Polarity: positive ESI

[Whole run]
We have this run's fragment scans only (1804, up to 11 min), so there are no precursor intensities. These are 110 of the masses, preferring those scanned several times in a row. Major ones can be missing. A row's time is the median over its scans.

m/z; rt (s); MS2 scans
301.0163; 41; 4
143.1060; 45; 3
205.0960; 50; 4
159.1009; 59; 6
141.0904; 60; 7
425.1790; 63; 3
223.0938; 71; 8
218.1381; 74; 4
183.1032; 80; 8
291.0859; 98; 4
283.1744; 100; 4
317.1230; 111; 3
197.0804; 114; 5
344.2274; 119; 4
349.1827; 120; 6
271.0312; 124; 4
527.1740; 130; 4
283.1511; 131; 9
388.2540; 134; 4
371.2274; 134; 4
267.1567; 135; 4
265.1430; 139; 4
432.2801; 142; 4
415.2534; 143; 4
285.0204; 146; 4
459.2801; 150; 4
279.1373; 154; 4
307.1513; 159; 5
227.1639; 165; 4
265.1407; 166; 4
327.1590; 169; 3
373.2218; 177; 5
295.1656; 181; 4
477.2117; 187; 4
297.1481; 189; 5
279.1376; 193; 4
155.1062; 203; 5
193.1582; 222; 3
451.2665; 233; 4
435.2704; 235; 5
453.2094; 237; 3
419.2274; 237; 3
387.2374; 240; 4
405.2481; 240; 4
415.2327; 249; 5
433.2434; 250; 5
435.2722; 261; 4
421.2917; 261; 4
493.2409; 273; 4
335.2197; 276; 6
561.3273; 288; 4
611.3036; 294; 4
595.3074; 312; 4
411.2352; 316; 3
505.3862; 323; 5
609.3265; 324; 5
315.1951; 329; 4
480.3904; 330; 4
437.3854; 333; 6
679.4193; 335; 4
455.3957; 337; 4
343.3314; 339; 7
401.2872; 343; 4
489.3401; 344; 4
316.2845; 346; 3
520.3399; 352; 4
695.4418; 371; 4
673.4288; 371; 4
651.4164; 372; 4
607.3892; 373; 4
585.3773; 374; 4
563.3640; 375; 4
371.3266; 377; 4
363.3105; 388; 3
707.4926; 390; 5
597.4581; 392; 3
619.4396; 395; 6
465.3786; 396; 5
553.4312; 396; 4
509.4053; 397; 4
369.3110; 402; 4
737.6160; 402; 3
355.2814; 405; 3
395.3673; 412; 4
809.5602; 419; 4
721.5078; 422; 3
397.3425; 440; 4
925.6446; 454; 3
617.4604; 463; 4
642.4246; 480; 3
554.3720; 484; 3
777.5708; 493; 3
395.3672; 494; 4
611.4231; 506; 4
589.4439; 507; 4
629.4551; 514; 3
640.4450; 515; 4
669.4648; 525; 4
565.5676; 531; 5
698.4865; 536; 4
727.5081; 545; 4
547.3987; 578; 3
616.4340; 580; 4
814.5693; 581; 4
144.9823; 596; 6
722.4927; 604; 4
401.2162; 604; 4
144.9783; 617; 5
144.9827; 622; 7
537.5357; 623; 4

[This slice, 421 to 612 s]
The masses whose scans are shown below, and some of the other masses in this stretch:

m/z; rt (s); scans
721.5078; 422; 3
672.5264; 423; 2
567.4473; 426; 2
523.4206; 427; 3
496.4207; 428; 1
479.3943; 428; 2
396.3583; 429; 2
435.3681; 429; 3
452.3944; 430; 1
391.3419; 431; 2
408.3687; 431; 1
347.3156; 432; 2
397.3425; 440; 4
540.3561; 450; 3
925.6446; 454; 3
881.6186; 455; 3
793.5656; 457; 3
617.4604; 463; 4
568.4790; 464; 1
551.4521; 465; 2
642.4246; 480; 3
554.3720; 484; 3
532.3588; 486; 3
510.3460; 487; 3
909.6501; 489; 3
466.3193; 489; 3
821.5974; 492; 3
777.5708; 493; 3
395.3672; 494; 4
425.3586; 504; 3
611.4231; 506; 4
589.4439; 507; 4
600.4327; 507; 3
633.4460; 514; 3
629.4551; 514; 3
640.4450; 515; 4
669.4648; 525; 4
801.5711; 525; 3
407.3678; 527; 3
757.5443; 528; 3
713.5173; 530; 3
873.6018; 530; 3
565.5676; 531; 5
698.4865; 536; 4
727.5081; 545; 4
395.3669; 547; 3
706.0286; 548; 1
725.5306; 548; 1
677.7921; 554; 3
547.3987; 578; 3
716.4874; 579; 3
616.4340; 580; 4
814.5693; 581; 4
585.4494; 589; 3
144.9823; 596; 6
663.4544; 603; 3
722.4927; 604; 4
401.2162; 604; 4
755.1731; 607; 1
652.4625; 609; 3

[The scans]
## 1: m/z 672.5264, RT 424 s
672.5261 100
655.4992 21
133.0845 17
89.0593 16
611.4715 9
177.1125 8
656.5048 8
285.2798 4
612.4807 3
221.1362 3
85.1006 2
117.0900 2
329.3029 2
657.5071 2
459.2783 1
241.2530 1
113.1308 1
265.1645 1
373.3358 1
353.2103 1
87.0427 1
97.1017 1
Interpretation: Ion C34H74NO11+, likely [M+NH4]+ of C34H70O11; structure open.
Possible structures for C34H70O11 [M+NH4]+ (probability): CCCCCCCCCCCCCCOCCOCCOCCOCCOCCOCCOCCOCCOCCOCCO: 49%; other: 51%
Annotated peaks: 85.1006: C6H13+; 89.0593: C4H9O2+; 117.0900: C6H13O2+; 177.1125: C8H17O4+; 241.2530: C16H33O+; 265.1645: C12H25O6+; 329.3029: C20H41O3+; 459.2783: C20H43O11+; 611.4715: C32H67O10+ loss of C2H7NO; 655.4992: C34H71O11+ loss of NH3; 672.5261: precursor

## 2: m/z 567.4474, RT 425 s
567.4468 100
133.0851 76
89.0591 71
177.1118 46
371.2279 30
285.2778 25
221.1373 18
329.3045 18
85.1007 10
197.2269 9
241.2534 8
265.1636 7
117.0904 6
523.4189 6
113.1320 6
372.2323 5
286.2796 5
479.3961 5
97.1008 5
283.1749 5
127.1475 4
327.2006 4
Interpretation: Ion C30H63O9+, likely [M+H]+ of C30H62O9; structure open. Likely class: Organooxygen compounds.
Possible structures for C30H62O9 [M+H]+ (probability): CCCCCCCCCCCCCCOCCOCCOCCOCCOCCOCCOCCOCCO: 49%; other: 51%
Annotated peaks: 85.1007: C6H13+; 89.0591: C4H9O2+; 97.1008: C7H13+; 113.1320: C8H17+; 117.0904: C6H13O2+; 127.1475: C9H19+; 133.0851: C6H13O3+; 177.1118: C8H17O4+; 197.2269: C14H29+; 221.1373: C10H21O5+; 265.1636: C12H25O6+; 283.1749: C12H27O7+; 285.2778: C18H37O2+; 327.2006: C14H31O8+; 329.3045: C20H41O3+; 371.2279: C16H35O9+; 523.4189: C28H59O8+ loss of C2H4O; 567.4468: precursor

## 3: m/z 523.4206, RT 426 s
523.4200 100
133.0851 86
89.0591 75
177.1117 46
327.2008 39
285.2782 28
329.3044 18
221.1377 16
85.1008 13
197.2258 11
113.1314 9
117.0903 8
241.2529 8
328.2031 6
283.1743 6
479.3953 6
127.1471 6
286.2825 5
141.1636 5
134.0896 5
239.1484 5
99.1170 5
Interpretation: Ion C28H59O8+, likely [M+H]+ of C28H58O8; structure open.
Possible structures for C28H58O8 [M+H]+ (probability): CCCCCCCCCCCCCCOCCOCCOCCOCCOCCOCCOCCO: 45%; other: 55%
Annotated peaks: 85.1008: C6H13+; 99.1170: C7H15+; 113.1314: C8H17+; 117.0903: C6H13O2+; 127.1471: C9H19+; 141.1636: C10H21+; 197.2258: C14H29+; 239.1484: C10H23O6+; 241.2529: C16H33O+; 283.1743: C12H27O7+; 285.2782: C18H37O2+; 327.2008: C14H31O8+; 329.3044: C20H41O3+; 479.3953: C26H55O7+ loss of C2H4O; 523.4200: precursor

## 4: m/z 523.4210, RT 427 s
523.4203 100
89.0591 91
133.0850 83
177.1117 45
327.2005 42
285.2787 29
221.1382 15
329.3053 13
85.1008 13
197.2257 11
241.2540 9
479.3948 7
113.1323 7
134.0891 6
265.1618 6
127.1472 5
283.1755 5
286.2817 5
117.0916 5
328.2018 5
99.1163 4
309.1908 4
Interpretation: Ion C28H59O8+, likely [M+H]+ of C28H58O8; structure open. Likely class: Organooxygen compounds.
Possible structures for C28H58O8 [M+H]+ (probability): CCCCCCCCCCCCCCOCCOCCOCCOCCOCCOCCOCCO: 45%; other: 55%
Annotated peaks: 85.1008: C6H13+; 99.1163: C7H15+; 113.1323: C8H17+; 117.0916: C6H13O2+; 127.1472: C9H19+; 197.2257: C14H29+; 283.1755: C12H27O7+; 285.2787: C18H37O2+; 309.1908: C14H29O7+; 327.2005: C14H31O8+; 329.3053: C20H41O3+; 479.3948: C26H55O7+ loss of C2H4O; 523.4203: precursor

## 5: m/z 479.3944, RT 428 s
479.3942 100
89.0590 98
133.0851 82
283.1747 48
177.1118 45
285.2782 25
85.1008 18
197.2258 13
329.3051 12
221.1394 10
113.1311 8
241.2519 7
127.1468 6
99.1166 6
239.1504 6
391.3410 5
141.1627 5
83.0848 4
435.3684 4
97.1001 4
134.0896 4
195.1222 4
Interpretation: Ion C26H55O7+, likely [M+H]+ of C26H54O7; structure open.
Possible structures for C26H54O7 [M+H]+ (probability): 3,6,9,12,15,18-Hexaoxadotriacontan-1-ol, CCCCCCCCCCCCCCOCCOCCOCCOCCOCCOCCO: 47%; other: 53%
Annotated peaks: 83.0848: C6H11+; 85.1008: C6H13+; 97.1001: C7H13+; 99.1166: C7H15+; 141.1627: C10H21+; 195.1222: C8H19O5+; 197.2258: C14H29+; 241.2519: C16H33O+; 283.1747: C12H27O7+; 285.2782: C18H37O2+; 329.3051: C20H41O3+; 391.3410: C22H47O5+ loss of C4H8O2; 435.3684: C24H51O6+ loss of C2H4O; 479.3942: precursor

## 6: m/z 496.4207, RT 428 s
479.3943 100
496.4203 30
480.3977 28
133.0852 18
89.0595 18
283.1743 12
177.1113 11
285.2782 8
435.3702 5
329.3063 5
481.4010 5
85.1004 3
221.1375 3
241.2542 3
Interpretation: Comes out with scan 5, and together they fit one molecule, C26H54O7, as [M+H]+ there and [M+NH4]+ here. Tentatively 3,6,9,12,15,18-Hexaoxadotriacontan-1-ol, CCCCCCCCCCCCCCOCCOCCOCCOCCOCCOCCO or a related isomer (C26H54O7, [M+NH4]+). Likely class: Organooxygen compounds.
Annotated peaks: 283.1743: C12H27O7+; 479.3943: C26H55O7+ loss of NH3; 496.4203: precursor

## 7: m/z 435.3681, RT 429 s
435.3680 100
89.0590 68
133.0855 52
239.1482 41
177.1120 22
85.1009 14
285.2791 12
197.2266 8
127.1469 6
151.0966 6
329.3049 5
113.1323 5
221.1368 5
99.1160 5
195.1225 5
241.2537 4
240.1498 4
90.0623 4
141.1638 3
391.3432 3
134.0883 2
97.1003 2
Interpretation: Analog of Laureth-5 (CCCCCCCCCCCCOCCOCCOCCOCCOCCO); mass difference +28.0313, +C2H4. That gives C24H50O6 ([M+H]+). Probably C2H4 more (chain two carbons longer, or two methyls); the site is not known. The formula is firmer than the structure.
Annotated peaks: 85.1009: C6H13+; 97.1003: C7H13+; 99.1160: C7H15+; 113.1323: C8H17+; 141.1638: C10H21+; 151.0966: C6H15O4+; 195.1225: C8H19O5+; 197.2266: C14H29+; 239.1482: C10H23O6+; 435.3680: precursor

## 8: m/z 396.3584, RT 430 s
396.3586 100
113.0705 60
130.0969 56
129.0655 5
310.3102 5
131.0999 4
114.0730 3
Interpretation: Ion C23H46N3O2+, likely [M+H]+ of C23H45N3O2; structure open.
Possible structures for C23H45N3O2 [M+H]+ (probability): CCCCCCCCCCCCCCCCCC(=O)NCCN1CCNC1=O (in silico): 20%; other: 80%
Annotated peaks: 113.0705: C5H9N2O+; 129.0655: C5H9N2O2+; 130.0969: C5H12N3O+; 310.3102: C20H40NO+ loss of C3H6N2O; 396.3586: precursor

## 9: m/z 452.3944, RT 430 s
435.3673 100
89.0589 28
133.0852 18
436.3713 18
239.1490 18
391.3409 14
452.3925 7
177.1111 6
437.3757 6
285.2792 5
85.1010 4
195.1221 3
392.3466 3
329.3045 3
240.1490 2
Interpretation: Comes out with scan 7, and together they fit one molecule, C24H50O6, as [M+H]+ there and [M+NH4]+ here. Tentatively CCCCCCCCCCCCCCOCCOCCOCCOCCOCCO or a related isomer (C24H50O6, [M+NH4]+).
Annotated peaks: 85.1010: C6H13+; 239.1490: C10H23O6+; 391.3409: C22H47O5+ loss of C2H7NO; 435.3673: C24H51O6+ loss of NH3; 452.3925: precursor

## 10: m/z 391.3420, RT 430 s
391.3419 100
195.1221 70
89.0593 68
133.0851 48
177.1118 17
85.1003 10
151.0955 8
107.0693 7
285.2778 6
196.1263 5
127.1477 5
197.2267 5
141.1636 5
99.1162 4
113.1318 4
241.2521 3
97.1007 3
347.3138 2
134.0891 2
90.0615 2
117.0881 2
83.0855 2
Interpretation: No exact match. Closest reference: 3,6,9,12-Tetraoxatetracosan-1-ol, CCCCCCCCCCCCOCCOCCOCCOCCO ([M+H]+ 363.3105), shifted by +28.0313 (+C2H4). So [M+H]+ of C22H46O5. The link is tentative.
Annotated peaks: 83.0855: C6H11+; 85.1003: C6H13+; 97.1007: C7H13+; 99.1162: C7H15+; 107.0693: C4H11O3+; 113.1318: C8H17+; 127.1477: C9H19+; 141.1636: C10H21+; 151.0955: C6H15O4+; 195.1221: C8H19O5+; 197.2267: C14H29+; 285.2778: C18H37O2+; 391.3419: precursor

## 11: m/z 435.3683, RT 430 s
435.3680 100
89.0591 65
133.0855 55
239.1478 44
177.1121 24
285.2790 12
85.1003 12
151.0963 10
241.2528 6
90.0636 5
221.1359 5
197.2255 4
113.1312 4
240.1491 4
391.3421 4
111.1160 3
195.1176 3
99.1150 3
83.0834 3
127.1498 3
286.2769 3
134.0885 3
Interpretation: Elutes with scan 9, and together they fit one molecule, C24H50O6, as [M+NH4]+ there and [M+H]+ here. The ion is then C24H51O6+.
Annotated peaks: 85.1003: C6H13+; 111.1160: C8H15+; 151.0963: C6H15O4+; 197.2255: C14H29+; 239.1478: C10H23O6+; 435.3680: precursor

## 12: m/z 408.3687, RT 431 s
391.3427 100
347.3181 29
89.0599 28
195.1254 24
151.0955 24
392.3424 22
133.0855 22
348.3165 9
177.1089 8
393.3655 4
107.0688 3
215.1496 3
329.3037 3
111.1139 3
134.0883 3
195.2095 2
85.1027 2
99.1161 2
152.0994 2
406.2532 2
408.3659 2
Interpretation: Elutes with scan 10, and together they fit one molecule, C22H46O5, as [M+H]+ there and [M+NH4]+ here. Tentatively 2-[2-[2-(2-tetradecoxyethoxy)ethoxy]ethoxy]ethanol, CCCCCCCCCCCCCCOCCOCCOCCOCCO or a related isomer (C22H46O5, [M+NH4]+).
Annotated peaks: 151.0955: C6H15O4+; 391.3427: C22H47O5+ loss of NH3; 408.3659: precursor

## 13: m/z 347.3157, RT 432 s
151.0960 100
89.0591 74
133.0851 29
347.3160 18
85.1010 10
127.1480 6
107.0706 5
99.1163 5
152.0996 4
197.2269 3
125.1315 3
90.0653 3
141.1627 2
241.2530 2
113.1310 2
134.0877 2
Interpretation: The ion is C20H43O4+.
Annotated peaks: 85.1010: C6H13+; 99.1163: C7H15+; 107.0706: C4H11O3+; 127.1480: C9H19+; 151.0960: C6H15O4+; 347.3160: precursor

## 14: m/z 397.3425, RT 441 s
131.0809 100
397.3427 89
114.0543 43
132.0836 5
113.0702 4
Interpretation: Ion formula probably C23H45N2O3+.
Annotated peaks: 113.0702: C5H9N2O+; 114.0543: C5H8NO2+; 131.0809: C5H11N2O2+; 397.3427: precursor

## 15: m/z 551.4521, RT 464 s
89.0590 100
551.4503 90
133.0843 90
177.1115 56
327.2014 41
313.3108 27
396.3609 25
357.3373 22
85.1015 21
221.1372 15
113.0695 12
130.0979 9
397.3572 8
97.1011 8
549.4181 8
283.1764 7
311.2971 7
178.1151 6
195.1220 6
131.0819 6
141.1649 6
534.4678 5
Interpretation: Ion C30H63O8+, likely [M+H]+ of C30H62O8; structure open.
Possible structures for C30H62O8 [M+H]+ (probability): CCCCCCCCCCCCCCCCOCCOCCOCCOCCOCCOCCOCCO: 41%; other: 59%
Annotated peaks: 85.1015: C6H13+; 97.1011: C7H13+; 195.1220: C8H19O5+; 313.3108: C20H41O2+; 327.2014: C14H31O8+; 357.3373: C22H45O3+; 551.4503: precursor

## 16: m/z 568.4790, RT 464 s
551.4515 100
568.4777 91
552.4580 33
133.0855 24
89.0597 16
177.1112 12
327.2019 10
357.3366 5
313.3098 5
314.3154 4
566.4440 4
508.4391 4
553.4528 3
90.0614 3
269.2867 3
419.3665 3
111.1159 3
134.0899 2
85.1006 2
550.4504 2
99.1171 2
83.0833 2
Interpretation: Elutes with scan 15, and together they fit one molecule, C30H62O8, as [M+H]+ there and [M+NH4]+ here. Tentatively CCCCCCCCCCCCCCCCOCCOCCOCCOCCOCCOCCOCCO or a related isomer (C30H62O8, [M+NH4]+).
Annotated peaks: 327.2019: C14H31O8+; 551.4515: C30H63O8+ loss of NH3; 568.4777: precursor

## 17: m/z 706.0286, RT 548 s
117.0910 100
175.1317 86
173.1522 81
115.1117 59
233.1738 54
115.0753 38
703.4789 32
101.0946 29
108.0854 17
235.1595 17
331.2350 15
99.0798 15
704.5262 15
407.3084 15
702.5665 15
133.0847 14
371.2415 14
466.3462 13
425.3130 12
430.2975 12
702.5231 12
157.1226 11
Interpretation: Small ions: 157.1226 C9H17O2+, 117.0910 C6H13O2+, 115.1117 C7H15O+, 115.0753 C6H11O2+.

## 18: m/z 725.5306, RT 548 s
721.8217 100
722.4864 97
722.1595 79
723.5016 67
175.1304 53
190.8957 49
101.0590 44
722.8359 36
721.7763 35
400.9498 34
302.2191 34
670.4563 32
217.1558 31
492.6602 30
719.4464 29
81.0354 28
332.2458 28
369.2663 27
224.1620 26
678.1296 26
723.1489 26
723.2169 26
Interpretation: No confident match or formula.

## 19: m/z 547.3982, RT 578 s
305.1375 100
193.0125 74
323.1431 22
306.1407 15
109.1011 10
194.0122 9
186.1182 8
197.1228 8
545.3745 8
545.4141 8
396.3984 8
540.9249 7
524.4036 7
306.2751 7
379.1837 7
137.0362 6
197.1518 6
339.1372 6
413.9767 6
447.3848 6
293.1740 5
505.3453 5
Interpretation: Ion C33H55O6+, likely [M+H]+ of C33H54O6; structure open.
Annotated peaks: 109.1011: C8H13+; 193.0125: C9H5O5+; 293.1740: C17H25O4+; 305.1375: C17H21O5+

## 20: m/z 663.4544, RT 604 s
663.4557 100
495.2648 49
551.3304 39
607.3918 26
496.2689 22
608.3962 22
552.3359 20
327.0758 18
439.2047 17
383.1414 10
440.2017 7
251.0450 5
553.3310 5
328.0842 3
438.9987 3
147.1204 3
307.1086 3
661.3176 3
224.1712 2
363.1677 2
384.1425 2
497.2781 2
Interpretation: C42H63O4P, seen as [M+H]+. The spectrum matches Tris(2,4-di-tert-butylphenyl)phosphate, CC(C)(C)c1ccc(OP(=O)(Oc2ccc(C(C)(C)C)cc2C(C)(C)C)Oc2ccc(C(C)(C)C)cc2C(C)(C)C)c(C(C)(C)C)c1 (MSI level 2). Stereochemistry is not determined.
Annotated peaks: 383.1414: C22H24O4P+; 495.2648: C30H40O4P+; 552.3359: C34H49O4P+•; 607.3918: C38H56O4P+ loss of C4H8; 608.3962: C38H57O4P+•

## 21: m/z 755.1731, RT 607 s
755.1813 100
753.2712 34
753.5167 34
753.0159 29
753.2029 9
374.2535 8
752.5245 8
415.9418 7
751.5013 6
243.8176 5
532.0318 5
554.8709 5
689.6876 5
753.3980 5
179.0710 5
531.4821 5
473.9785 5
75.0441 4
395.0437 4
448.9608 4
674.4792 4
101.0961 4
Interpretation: Small ions: 101.0961 C6H13O+, 75.0441 C3H7O2+.

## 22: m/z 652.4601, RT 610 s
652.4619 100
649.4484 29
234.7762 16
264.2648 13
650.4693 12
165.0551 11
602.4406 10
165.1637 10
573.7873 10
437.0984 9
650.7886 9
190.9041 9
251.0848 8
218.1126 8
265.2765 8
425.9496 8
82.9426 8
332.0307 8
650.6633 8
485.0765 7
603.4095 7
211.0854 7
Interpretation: Small ions: 165.1637 C12H21+.

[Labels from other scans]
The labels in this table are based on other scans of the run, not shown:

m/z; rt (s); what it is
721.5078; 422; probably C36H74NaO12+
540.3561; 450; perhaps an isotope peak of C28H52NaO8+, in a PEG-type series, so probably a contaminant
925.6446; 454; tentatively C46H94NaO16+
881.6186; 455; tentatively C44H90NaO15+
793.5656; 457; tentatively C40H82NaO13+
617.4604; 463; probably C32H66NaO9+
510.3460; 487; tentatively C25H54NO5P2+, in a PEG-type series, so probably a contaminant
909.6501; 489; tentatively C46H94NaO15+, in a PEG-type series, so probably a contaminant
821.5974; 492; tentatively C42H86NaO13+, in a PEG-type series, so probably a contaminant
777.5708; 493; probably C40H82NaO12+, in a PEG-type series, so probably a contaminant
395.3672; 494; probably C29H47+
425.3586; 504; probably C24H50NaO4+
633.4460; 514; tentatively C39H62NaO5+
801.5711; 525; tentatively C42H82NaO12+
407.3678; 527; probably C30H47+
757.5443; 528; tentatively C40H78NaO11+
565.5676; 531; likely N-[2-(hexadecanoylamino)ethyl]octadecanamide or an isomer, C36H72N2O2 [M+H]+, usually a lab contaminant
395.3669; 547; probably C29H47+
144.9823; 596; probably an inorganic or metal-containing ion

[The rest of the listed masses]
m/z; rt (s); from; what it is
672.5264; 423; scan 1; probably C34H70O11 [M+NH4]+
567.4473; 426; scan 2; probably C30H62O9 [M+H]+, in a PEG-type series, so probably a contaminant
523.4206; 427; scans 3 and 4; probably C28H58O8 [M+H]+, in a PEG-type series, so probably a contaminant
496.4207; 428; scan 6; tentatively 3,6,9,12,15,18-Hexaoxadotriacontan-1-ol or an isomer, C26H54O7 [M+NH4]+, usually a lab contaminant
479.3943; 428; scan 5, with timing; probably [M+H]+ of the molecule that gives 496.4207 (tentatively 3,6,9,12,15,18-Hexaoxadotriacontan-1-ol or an isomer), usually a lab contaminant
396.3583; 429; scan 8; probably C23H45N3O2 [M+H]+
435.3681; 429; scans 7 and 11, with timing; probably [M+H]+ of the molecule that gives 452.3944 (tentatively CCCCCCCCCCCCCCOCCOCCOCCOCCOCCO or an isomer), usually a lab contaminant
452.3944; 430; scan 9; tentatively CCCCCCCCCCCCCCOCCOCCOCCOCCOCCO or an isomer, C24H50O6 [M+NH4]+, usually a lab contaminant
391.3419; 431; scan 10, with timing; probably [M+H]+ of the molecule that gives 408.3687 (C22H46O5), usually a lab contaminant
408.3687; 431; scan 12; tentatively 2-[2-[2-(2-tetradecoxyethoxy)ethoxy]ethoxy]ethanol or an isomer, C22H46O5 [M+NH4]+, usually a lab contaminant
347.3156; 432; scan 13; C20H43O4+, in a PEG-type series, so probably a contaminant
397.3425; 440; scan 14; tentatively C23H45N2O3+
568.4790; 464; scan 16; tentatively CCCCCCCCCCCCCCCCOCCOCCOCCOCCOCCOCCOCCO or an isomer, C30H62O8 [M+NH4]+, usually a lab contaminant
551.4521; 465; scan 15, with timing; probably [M+H]+ of the molecule that gives 568.4790 (tentatively CCCCCCCCCCCCCCCCOCCOCCOCCOCCOCCOCCOCCO or an isomer), usually a lab contaminant
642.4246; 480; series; probably an ethoxylated polymer, one of a series with steps of C2H4O
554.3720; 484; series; probably an ethoxylated polymer, one of a series with steps of C2H4O
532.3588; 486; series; probably an ethoxylated polymer, one of a series with steps of C2H4O
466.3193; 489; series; probably an ethoxylated polymer, one of a series with steps of C2H4O
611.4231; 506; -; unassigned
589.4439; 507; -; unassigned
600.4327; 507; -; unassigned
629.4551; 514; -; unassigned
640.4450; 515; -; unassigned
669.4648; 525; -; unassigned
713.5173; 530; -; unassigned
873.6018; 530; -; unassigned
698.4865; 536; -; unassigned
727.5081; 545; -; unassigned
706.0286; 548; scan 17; unassigned
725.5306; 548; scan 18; unassigned
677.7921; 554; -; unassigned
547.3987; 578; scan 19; probably C33H54O6 [M+H]+
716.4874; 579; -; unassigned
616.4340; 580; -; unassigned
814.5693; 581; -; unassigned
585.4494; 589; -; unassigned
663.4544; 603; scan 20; putatively Tris(2,4-di-tert-butylphenyl)phosphate, C42H63O4P [M+H]+, usually a lab contaminant
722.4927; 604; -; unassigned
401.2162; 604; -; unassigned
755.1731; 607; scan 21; unassigned
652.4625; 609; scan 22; unassigned

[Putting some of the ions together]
- At 428 s, 2 masses probably come from one molecule, tentatively 3,6,9,12,15,18-Hexaoxadotriacontan-1-ol or an isomer (C26H54O7), usually a lab contaminant: 496.4207 [M+NH4]+ and 479.3943 [M+H]+.
- At 430 s, 2 masses probably come from one molecule, tentatively CCCCCCCCCCCCCCOCCOCCOCCOCCOCCO or an isomer (C24H50O6), usually a lab contaminant: 452.3944 [M+NH4]+ and 435.3681 [M+H]+.
- At 431 s, 2 masses probably come from one molecule, tentatively 2-[2-[2-(2-tetradecoxyethoxy)ethoxy]ethoxy]ethanol or an isomer (C22H46O5), usually a lab contaminant: 408.3687 [M+NH4]+ and 391.3419 [M+H]+.
- At 464 s, 2 masses probably come from one molecule, tentatively CCCCCCCCCCCCCCCCOCCOCCOCCOCCOCCOCCOCCO or an isomer (C30H62O8), usually a lab contaminant: 568.4790 [M+NH4]+ and 551.4521 [M+H]+.